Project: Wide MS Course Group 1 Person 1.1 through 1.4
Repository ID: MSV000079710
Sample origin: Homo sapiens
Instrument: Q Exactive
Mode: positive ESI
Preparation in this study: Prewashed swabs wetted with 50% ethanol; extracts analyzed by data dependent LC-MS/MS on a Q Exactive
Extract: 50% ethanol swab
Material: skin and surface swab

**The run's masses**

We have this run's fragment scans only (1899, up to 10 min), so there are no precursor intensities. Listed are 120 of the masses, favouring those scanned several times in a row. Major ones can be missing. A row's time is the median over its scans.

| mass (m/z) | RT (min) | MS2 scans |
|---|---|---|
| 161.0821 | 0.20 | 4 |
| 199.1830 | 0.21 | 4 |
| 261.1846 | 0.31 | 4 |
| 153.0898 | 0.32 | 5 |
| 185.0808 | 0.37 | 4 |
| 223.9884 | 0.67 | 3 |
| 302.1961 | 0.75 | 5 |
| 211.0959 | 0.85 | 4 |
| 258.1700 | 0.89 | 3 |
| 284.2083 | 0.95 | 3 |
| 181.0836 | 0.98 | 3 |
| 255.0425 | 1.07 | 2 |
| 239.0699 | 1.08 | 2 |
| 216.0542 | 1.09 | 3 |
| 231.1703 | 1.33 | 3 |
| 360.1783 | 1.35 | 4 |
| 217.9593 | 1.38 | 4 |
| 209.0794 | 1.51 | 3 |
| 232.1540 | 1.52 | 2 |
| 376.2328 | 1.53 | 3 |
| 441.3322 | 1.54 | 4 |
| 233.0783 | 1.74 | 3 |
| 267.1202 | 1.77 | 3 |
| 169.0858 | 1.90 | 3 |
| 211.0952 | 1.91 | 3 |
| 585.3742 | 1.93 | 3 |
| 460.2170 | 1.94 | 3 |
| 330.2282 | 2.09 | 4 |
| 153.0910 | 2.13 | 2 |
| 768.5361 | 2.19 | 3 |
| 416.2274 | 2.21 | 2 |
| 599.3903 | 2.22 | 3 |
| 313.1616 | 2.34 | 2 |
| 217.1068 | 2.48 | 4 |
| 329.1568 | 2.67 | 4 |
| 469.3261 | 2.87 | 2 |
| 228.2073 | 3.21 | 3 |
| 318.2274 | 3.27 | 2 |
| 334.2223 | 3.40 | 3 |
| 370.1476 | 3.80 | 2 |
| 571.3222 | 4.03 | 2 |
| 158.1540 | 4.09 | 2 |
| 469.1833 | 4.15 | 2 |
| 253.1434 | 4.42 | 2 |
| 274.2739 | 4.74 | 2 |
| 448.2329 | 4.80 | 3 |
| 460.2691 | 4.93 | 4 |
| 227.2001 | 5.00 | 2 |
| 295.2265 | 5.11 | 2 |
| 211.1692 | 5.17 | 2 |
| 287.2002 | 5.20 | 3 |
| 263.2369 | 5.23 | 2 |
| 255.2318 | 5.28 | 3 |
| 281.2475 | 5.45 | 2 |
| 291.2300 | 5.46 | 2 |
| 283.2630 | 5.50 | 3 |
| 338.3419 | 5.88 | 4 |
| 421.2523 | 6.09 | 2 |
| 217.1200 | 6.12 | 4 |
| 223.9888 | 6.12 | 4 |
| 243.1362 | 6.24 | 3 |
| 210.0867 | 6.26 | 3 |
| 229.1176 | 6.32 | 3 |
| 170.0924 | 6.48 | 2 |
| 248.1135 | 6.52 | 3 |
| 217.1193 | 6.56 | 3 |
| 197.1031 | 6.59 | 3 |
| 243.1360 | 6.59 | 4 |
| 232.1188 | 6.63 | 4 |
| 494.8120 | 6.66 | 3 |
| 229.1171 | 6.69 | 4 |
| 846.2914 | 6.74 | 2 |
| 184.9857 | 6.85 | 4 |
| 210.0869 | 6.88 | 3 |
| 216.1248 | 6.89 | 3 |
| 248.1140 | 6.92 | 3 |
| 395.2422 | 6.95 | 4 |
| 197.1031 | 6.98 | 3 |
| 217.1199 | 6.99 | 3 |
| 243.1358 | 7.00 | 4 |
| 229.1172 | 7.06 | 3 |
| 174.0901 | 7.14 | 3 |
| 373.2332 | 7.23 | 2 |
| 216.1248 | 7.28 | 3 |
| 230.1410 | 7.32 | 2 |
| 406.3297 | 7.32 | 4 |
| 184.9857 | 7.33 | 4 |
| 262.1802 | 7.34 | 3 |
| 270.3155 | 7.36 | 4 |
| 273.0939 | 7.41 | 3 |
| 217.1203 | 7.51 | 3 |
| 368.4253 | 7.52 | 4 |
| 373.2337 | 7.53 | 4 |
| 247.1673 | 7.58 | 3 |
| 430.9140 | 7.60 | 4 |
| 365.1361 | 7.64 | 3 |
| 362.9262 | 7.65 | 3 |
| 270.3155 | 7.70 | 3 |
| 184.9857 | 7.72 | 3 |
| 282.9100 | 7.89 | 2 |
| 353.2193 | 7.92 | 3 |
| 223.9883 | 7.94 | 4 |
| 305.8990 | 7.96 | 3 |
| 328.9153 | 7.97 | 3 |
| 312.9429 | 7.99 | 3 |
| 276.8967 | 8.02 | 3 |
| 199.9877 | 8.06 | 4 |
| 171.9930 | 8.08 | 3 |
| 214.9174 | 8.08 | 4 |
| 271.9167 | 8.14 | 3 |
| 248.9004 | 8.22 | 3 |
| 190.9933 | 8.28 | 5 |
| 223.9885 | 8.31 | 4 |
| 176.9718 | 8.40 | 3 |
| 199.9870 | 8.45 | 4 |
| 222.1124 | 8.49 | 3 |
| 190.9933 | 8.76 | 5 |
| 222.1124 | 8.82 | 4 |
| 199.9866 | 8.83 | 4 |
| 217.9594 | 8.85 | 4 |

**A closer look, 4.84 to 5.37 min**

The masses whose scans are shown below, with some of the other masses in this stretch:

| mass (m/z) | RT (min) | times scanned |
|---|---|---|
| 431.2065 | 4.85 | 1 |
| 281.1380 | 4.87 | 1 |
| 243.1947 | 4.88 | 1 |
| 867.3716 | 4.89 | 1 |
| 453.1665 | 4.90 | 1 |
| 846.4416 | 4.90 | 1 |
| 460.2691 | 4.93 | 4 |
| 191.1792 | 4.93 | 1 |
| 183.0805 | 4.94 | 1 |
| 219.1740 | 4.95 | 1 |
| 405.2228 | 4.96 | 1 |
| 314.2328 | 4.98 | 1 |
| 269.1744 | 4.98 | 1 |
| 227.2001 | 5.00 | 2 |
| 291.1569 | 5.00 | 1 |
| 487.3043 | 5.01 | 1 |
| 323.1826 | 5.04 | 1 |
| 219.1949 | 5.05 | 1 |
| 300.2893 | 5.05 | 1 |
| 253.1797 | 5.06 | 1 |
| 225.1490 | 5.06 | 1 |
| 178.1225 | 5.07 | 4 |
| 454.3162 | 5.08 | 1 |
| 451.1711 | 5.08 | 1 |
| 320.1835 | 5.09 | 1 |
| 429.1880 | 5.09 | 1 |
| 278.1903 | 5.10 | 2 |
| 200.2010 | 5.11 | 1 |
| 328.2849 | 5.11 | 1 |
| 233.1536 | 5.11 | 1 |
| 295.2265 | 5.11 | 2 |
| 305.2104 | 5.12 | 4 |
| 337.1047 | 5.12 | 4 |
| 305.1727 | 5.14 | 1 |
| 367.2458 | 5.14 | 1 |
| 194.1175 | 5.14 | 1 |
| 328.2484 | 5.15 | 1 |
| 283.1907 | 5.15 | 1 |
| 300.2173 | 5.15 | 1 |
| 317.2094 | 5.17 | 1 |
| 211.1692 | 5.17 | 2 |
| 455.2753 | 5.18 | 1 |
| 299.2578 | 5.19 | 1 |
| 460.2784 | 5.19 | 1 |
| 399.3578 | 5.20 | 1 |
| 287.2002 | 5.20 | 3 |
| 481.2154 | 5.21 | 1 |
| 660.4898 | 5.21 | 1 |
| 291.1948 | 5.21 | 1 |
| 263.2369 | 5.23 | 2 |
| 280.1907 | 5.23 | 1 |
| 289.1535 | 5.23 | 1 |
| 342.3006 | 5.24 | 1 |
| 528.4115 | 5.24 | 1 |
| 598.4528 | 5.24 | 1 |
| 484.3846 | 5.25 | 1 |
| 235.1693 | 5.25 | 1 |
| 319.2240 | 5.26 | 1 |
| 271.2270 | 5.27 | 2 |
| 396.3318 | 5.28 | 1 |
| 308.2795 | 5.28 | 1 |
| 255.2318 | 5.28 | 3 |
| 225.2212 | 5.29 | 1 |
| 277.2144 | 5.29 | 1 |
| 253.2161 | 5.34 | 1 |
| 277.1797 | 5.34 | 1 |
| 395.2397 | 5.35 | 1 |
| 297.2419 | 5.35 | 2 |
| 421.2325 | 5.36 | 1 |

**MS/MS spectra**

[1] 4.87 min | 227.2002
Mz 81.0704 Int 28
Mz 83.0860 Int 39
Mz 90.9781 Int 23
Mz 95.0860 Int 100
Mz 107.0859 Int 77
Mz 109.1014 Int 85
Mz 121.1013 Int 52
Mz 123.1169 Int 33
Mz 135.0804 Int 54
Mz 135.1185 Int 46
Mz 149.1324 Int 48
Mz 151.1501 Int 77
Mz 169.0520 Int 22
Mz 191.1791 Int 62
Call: C14H27O2+; most likely C14H26O2 as [M+H]+. No structure assigned.
Assigned peaks:
- 191.1791: C14H23+
- 149.1324: C11H17+
- 123.1169: C9H15+
- 121.1013: C9H13+
- 109.1014: C8H13+
- 107.0859: C8H11+
- 95.0860: C7H11+
- 83.0860: C6H11+
- 81.0704: C6H9+

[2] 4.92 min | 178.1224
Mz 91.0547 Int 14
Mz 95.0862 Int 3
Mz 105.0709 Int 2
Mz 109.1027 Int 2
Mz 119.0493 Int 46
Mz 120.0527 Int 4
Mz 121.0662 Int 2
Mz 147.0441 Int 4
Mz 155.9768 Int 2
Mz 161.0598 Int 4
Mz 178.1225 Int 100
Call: Ion formula C11H16NO+; adduct and structure open.
Assigned peaks:
- 178.1225: C11H16NO+ (precursor)
- 119.0493: C8H7O+
- 95.0862: C7H11+
- 91.0547: C7H7+

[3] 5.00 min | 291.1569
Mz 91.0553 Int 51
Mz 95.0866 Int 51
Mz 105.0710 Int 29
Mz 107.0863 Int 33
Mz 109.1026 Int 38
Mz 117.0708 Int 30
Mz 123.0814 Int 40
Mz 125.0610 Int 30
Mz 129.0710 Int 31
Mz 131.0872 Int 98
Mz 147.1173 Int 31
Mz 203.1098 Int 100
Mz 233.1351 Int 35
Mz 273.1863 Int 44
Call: Small ions: 147.1173 C11H15+, 123.0814 C8H11O+, 107.0863 C8H11+.

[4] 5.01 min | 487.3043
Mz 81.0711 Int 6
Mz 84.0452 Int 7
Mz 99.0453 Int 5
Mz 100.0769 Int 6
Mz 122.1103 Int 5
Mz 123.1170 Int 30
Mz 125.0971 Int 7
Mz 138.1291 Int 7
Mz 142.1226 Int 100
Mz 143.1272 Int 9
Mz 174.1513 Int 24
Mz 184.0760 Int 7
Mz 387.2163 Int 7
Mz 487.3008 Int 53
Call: Small ions: 123.1170 C9H15+, 84.0452 C4H6NO+.

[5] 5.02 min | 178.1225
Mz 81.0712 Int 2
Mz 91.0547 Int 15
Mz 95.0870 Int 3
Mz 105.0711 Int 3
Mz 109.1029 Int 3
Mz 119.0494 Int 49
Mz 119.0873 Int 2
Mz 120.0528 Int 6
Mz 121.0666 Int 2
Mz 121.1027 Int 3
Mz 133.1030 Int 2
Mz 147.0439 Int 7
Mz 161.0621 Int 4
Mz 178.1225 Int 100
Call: Ion formula C11H16NO+; adduct and structure open.
Assigned peaks:
- 178.1225: C11H16NO+ (precursor)
- 119.0494: C8H7O+
- 105.0711: C8H9+
- 91.0547: C7H7+

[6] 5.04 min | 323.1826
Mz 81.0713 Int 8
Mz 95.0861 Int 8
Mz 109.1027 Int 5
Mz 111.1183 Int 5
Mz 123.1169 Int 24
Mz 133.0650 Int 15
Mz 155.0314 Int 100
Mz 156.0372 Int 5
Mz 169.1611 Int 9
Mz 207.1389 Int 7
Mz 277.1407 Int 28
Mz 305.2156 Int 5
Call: Losses from the precursor: C2H6O to 277.1407. Small ions: 123.1169 C9H15+, 95.0861 C7H11+.

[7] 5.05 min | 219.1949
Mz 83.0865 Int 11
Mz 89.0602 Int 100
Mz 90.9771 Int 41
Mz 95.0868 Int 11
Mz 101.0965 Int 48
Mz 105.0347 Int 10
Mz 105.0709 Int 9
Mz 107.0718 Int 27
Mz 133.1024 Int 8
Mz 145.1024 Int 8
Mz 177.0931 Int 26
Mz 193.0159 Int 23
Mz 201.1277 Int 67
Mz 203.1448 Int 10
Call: C12H27O3+; most likely C12H26O3 as [M+H]+. No structure assigned.

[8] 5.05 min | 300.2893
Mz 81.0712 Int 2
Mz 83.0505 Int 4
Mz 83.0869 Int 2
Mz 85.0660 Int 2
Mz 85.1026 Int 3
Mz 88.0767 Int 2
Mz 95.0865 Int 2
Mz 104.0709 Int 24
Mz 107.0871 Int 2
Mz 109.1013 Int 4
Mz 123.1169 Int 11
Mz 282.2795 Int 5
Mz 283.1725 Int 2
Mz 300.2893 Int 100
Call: Ion formula C18H38NO2+; adduct and structure open.
Assigned peaks:
- 300.2893: C18H38NO2+ (precursor)
- 282.2795: C18H36NO+
- 123.1169: C9H15+
- 109.1013: C8H13+
- 104.0709: C4H10NO2+
- 95.0865: C7H11+
- 88.0767: C4H10NO+
- 85.0660: C5H9O+

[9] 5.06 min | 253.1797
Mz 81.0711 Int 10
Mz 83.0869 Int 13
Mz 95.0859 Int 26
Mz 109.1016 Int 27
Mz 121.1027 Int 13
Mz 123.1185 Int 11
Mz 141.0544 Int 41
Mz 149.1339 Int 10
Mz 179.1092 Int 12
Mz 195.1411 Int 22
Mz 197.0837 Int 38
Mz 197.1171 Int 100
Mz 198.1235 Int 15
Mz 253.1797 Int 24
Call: C15H25O3+; most likely C15H24O3 as [M+H]+. No structure assigned.
Assigned peaks:
- 253.1797: C15H25O3+ (precursor)
- 197.1171: C11H17O3+
- 149.1339: C11H17+
- 141.0544: C7H9O3+
- 109.1016: C8H13+
- 95.0859: C7H11+

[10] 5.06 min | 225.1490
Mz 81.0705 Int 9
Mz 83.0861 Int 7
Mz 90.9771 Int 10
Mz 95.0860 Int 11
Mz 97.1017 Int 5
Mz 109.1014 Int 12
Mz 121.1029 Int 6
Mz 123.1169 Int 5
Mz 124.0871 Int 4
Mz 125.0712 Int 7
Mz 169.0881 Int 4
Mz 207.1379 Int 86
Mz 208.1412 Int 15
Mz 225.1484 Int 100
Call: Ion formula C13H21O3+; adduct and structure open.
Assigned peaks:
- 225.1484: C13H21O3+ (precursor)
- 207.1379: C13H19O2+
- 123.1169: C9H15+
- 109.1014: C8H13+
- 97.1017: C7H13+
- 95.0860: C7H11+
- 83.0861: C6H11+
- 81.0705: C6H9+

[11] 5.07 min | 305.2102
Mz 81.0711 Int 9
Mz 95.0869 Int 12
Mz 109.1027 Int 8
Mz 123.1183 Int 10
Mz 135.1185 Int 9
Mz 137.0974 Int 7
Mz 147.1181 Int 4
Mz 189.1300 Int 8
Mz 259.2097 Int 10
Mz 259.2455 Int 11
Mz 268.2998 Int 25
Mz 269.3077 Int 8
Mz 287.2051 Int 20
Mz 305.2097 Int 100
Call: Unknown.

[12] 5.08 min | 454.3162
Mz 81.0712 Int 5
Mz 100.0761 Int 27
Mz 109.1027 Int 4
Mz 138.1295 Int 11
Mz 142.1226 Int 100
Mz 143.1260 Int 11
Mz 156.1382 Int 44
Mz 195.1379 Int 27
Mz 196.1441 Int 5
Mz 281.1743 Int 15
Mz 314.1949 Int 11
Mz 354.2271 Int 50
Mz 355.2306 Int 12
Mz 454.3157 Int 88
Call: C25H44NO6+; most likely C25H43NO6 as [M+H]+. No structure assigned.
Assigned peaks:
- 454.3157: C25H44NO6+ (precursor)
- 354.2271: C19H32NO5+
- 195.1379: C12H19O2+
- 156.1382: C9H18NO+
- 142.1226: C8H16NO+
- 100.0761: C5H10NO+

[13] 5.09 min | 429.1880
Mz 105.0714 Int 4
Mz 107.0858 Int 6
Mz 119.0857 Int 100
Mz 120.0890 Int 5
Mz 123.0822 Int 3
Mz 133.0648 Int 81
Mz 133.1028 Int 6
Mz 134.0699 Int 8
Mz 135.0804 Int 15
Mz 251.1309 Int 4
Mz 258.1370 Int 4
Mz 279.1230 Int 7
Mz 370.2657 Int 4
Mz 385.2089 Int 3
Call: Small ions: 119.0857 C9H11+, 107.0858 C8H11+.

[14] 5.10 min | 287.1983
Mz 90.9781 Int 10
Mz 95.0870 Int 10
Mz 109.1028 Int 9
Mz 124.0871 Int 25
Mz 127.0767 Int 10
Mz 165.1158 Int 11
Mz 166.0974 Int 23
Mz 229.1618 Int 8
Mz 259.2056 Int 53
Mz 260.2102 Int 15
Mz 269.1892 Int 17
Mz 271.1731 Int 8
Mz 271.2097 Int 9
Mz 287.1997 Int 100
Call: Losses from the precursor: H2O to 269.1892. Small ions: 124.0871 C6H10N3+.

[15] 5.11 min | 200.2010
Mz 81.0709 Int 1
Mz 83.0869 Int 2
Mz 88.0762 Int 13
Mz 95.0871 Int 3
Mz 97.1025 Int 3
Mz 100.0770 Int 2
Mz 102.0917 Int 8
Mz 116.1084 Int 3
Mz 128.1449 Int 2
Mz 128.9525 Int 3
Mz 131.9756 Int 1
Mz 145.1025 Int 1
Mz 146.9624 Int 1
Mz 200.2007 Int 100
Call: Tentatively Dodecanamide, CCCCCCCCCCCC(N)=O or a related isomer (C12H25NO, [M+H]+). This scan alone may not settle the call.
Assigned peaks:
- 200.2007: C12H26NO+ (precursor)
- 102.0917: C5H12NO+
- 88.0762: C4H10NO+
- 81.0709: C6H9+

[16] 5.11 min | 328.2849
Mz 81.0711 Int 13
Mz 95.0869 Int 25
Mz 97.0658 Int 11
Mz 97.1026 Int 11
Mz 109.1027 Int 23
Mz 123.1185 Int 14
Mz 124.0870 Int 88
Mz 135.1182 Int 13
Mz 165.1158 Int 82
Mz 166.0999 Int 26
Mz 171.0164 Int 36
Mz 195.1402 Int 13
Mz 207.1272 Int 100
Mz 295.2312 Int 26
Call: Small ions: 124.0870 C6H10N3+.

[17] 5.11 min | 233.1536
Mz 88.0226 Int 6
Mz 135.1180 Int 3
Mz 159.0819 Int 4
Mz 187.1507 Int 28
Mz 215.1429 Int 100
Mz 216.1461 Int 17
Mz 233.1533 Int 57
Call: C15H21O2+; most likely C15H20O2 as [M+H]+. No structure assigned.
Assigned peaks:
- 233.1533: C15H21O2+ (precursor)
- 215.1429: C15H19O+

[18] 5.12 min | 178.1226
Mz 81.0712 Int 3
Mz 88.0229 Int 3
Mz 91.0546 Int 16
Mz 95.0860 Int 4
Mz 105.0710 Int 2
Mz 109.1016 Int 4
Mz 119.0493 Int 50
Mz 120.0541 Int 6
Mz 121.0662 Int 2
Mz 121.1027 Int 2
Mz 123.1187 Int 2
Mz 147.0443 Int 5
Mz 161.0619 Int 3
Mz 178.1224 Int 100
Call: Ion formula C11H16NO+; adduct and structure open.
Assigned peaks:
- 178.1224: C11H16NO+ (precursor)
- 119.0493: C8H7O+
- 109.1016: C8H13+
- 95.0860: C7H11+
- 91.0546: C7H7+

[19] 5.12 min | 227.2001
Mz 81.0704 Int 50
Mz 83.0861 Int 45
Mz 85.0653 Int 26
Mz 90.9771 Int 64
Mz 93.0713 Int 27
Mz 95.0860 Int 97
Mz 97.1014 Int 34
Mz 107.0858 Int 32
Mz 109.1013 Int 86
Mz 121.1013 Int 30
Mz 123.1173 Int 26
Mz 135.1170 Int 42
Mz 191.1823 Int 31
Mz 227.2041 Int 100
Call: Small ions: 123.1173 C9H15+, 109.1013 C8H13+, 97.1014 C7H13+, 95.0860 C7H11+, 85.0653 C5H9O+, 83.0861 C6H11+, 81.0704 C6H9+.

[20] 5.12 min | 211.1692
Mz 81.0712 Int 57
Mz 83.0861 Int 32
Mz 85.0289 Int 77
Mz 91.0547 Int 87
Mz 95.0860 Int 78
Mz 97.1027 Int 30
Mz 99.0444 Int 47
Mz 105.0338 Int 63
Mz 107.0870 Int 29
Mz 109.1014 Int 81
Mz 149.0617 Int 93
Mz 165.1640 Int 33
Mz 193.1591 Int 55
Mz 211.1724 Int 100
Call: Losses from the precursor: H2O to 193.1591, CH2O2 to 165.1640. Small ions: 165.1640 C12H21+, 109.1014 C8H13+, 99.0444 C5H7O2+, 95.0860 C7H11+, 85.0289 C4H5O2+, 83.0861 C6H11+.

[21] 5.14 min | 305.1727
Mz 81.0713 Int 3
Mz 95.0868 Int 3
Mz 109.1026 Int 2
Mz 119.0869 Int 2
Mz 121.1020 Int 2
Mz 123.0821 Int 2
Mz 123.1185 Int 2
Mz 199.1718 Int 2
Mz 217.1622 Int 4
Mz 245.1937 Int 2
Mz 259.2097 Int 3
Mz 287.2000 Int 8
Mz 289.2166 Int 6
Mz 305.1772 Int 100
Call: Small ions: 121.1020 C9H13+.

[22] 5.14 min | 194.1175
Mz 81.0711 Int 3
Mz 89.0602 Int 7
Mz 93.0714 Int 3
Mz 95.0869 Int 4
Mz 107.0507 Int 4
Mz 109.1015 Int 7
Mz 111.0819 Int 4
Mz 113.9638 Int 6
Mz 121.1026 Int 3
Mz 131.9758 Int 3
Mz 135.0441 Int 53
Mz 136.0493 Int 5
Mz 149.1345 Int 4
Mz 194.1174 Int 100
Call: Ion formula C11H16NO2+; adduct and structure open.
Assigned peaks:
- 194.1174: C11H16NO2+ (precursor)
- 135.0441: C8H7O2+
- 109.1015: C8H13+
- 81.0711: C6H9+

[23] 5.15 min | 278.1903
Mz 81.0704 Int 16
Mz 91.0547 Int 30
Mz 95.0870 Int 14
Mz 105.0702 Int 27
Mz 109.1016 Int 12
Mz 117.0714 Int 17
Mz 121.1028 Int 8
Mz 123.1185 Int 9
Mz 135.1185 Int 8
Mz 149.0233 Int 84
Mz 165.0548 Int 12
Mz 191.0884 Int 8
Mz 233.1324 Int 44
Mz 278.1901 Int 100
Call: Ion formula C20H24N+; adduct and structure open.

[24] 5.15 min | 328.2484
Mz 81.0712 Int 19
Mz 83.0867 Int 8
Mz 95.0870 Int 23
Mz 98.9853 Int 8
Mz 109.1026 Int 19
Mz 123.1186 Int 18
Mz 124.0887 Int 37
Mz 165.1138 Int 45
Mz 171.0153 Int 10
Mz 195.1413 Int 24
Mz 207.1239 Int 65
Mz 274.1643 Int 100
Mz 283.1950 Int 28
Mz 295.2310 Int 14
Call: Best ion formula, uncertain: C18H34NO4+. Another ion of the same compound would help confirm this. Some main peaks are unassigned, so the spectrum may be mixed.

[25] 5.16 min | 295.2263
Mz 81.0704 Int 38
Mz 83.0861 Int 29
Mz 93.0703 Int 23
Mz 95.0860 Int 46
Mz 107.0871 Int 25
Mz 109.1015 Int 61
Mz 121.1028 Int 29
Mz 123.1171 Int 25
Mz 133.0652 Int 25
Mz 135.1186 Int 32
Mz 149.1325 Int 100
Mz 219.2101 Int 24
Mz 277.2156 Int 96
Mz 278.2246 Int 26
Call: Losses from the precursor: H2O to 277.2156. Small ions: 149.1325 C11H17+, 123.1171 C9H15+, 109.1015 C8H13+, 95.0860 C7H11+, 93.0703 C7H9+, 83.0861 C6H11+, 81.0704 C6H9+.

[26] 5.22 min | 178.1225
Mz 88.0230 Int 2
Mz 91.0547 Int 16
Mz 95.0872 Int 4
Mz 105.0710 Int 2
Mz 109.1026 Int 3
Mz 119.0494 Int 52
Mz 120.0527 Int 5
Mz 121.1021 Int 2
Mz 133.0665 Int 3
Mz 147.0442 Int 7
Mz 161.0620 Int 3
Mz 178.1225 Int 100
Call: Ion formula C11H16NO+; adduct and structure open.
Assigned peaks:
- 178.1225: C11H16NO+ (precursor)
- 119.0494: C8H7O+
- 91.0547: C7H7+

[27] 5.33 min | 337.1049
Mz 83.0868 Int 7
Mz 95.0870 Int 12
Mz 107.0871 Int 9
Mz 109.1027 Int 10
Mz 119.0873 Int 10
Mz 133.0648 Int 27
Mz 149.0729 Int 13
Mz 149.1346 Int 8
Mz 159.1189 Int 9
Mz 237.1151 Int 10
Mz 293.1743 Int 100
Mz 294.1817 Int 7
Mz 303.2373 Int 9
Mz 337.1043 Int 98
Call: Best ion formula, uncertain: C18H18NaO5+.

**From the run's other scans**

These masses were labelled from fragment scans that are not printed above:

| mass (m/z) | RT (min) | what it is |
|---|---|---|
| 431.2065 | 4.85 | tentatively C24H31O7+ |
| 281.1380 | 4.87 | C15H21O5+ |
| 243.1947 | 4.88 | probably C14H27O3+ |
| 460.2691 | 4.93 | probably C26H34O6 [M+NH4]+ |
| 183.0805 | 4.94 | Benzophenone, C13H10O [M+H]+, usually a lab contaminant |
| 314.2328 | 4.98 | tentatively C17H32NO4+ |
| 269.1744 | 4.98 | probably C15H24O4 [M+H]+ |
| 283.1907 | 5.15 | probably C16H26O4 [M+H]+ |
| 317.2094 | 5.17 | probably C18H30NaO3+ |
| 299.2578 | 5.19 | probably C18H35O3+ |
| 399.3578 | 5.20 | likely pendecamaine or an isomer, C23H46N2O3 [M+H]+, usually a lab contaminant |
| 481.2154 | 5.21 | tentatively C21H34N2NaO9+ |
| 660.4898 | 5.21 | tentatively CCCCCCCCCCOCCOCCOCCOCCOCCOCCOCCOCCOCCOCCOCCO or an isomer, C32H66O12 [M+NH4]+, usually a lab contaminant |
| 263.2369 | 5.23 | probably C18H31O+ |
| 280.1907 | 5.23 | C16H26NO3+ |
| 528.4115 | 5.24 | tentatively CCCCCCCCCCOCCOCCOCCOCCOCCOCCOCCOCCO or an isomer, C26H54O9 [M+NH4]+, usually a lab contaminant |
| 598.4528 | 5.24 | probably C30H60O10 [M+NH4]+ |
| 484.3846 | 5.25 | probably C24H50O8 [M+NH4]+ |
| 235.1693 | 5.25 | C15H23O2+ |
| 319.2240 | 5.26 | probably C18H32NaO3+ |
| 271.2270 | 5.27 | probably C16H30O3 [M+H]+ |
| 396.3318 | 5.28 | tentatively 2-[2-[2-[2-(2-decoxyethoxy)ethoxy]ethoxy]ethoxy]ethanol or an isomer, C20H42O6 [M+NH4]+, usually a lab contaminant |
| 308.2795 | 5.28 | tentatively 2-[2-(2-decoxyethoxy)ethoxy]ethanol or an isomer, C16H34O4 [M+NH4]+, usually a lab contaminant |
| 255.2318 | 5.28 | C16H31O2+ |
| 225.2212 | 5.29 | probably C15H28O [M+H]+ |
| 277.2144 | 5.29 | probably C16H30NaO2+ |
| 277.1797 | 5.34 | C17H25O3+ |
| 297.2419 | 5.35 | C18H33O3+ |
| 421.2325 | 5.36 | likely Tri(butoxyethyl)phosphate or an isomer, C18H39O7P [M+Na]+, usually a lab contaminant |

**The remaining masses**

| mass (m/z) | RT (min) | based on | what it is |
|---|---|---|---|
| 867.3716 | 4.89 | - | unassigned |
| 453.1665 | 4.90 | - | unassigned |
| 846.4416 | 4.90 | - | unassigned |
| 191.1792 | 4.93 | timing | probably [M+H-2H2O]+ of the molecule that gives 227.2001 (C14H26O2) |
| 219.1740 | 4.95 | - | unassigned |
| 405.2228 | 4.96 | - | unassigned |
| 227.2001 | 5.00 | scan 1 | probably C14H26O2 [M+H]+ |
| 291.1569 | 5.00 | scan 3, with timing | probably [M+Na]+ of the molecule that gives 269.1744 (C15H24O4) |
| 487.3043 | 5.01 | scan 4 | unassigned |
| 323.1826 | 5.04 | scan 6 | unassigned |
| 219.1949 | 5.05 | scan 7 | probably C12H26O3 [M+H]+ |
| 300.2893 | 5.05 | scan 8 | C18H38NO2+ |
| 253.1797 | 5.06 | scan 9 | probably C15H24O3 [M+H]+ |
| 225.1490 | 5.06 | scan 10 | C13H21O3+ |
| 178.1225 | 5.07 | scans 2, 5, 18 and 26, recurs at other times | C11H16NO+ (perhaps background, or a peak's tail) |
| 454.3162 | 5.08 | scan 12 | probably C25H43NO6 [M+H]+ |
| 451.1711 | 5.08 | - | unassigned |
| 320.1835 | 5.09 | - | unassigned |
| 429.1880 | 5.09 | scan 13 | unassigned |
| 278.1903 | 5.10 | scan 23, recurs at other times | probably C20H24N+ (perhaps background, or a peak's tail) |
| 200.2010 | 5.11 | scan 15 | tentatively Dodecanamide or an isomer, C12H25NO [M+H]+, usually a lab contaminant |
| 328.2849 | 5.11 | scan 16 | unassigned |
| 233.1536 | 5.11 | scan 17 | probably C15H20O2 [M+H]+ |
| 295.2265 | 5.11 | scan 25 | unassigned |
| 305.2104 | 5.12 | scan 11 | unassigned |
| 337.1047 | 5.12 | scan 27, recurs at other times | tentatively C18H18NaO5+ (perhaps background, or a peak's tail) |
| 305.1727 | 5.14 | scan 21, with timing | probably [M+Na]+ of the molecule that gives 283.1907 (C16H26O4) |
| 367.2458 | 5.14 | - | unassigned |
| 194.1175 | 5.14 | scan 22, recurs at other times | C11H16NO2+ (perhaps background, or a peak's tail) |
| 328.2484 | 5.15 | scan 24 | tentatively C18H34NO4+ (the spectrum may be mixed) |
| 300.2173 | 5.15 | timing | probably [M+NH4]+ of the molecule that gives 283.1907 (C16H26O4) |
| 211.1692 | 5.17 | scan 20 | unassigned |
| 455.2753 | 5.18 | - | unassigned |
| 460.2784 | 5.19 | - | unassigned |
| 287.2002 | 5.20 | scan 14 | unassigned |
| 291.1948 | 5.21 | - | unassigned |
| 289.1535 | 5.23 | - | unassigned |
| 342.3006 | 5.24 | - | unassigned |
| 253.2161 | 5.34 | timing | probably [M+H-H2O]+ of the molecule that gives 271.2270 (C16H30O3) |
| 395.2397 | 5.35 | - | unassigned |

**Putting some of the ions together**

- At 4.98 min, 2 masses probably come from one molecule, C15H24O4: 269.1744 [M+H]+ and 291.1569 [M+Na]+.
- At 5.00 min, 2 masses probably come from one molecule, C14H26O2: 227.2001 [M+H]+ and 191.1792 [M+H-2H2O]+.
- At 5.15 min, 3 masses probably come from one molecule, C16H26O4: 283.1907 [M+H]+, 305.1727 [M+Na]+ and 300.2173 [M+NH4]+.
- At 5.27 min, 2 masses probably come from one molecule, C16H30O3: 271.2270 [M+H]+ and 253.2161 [M+H-H2O]+.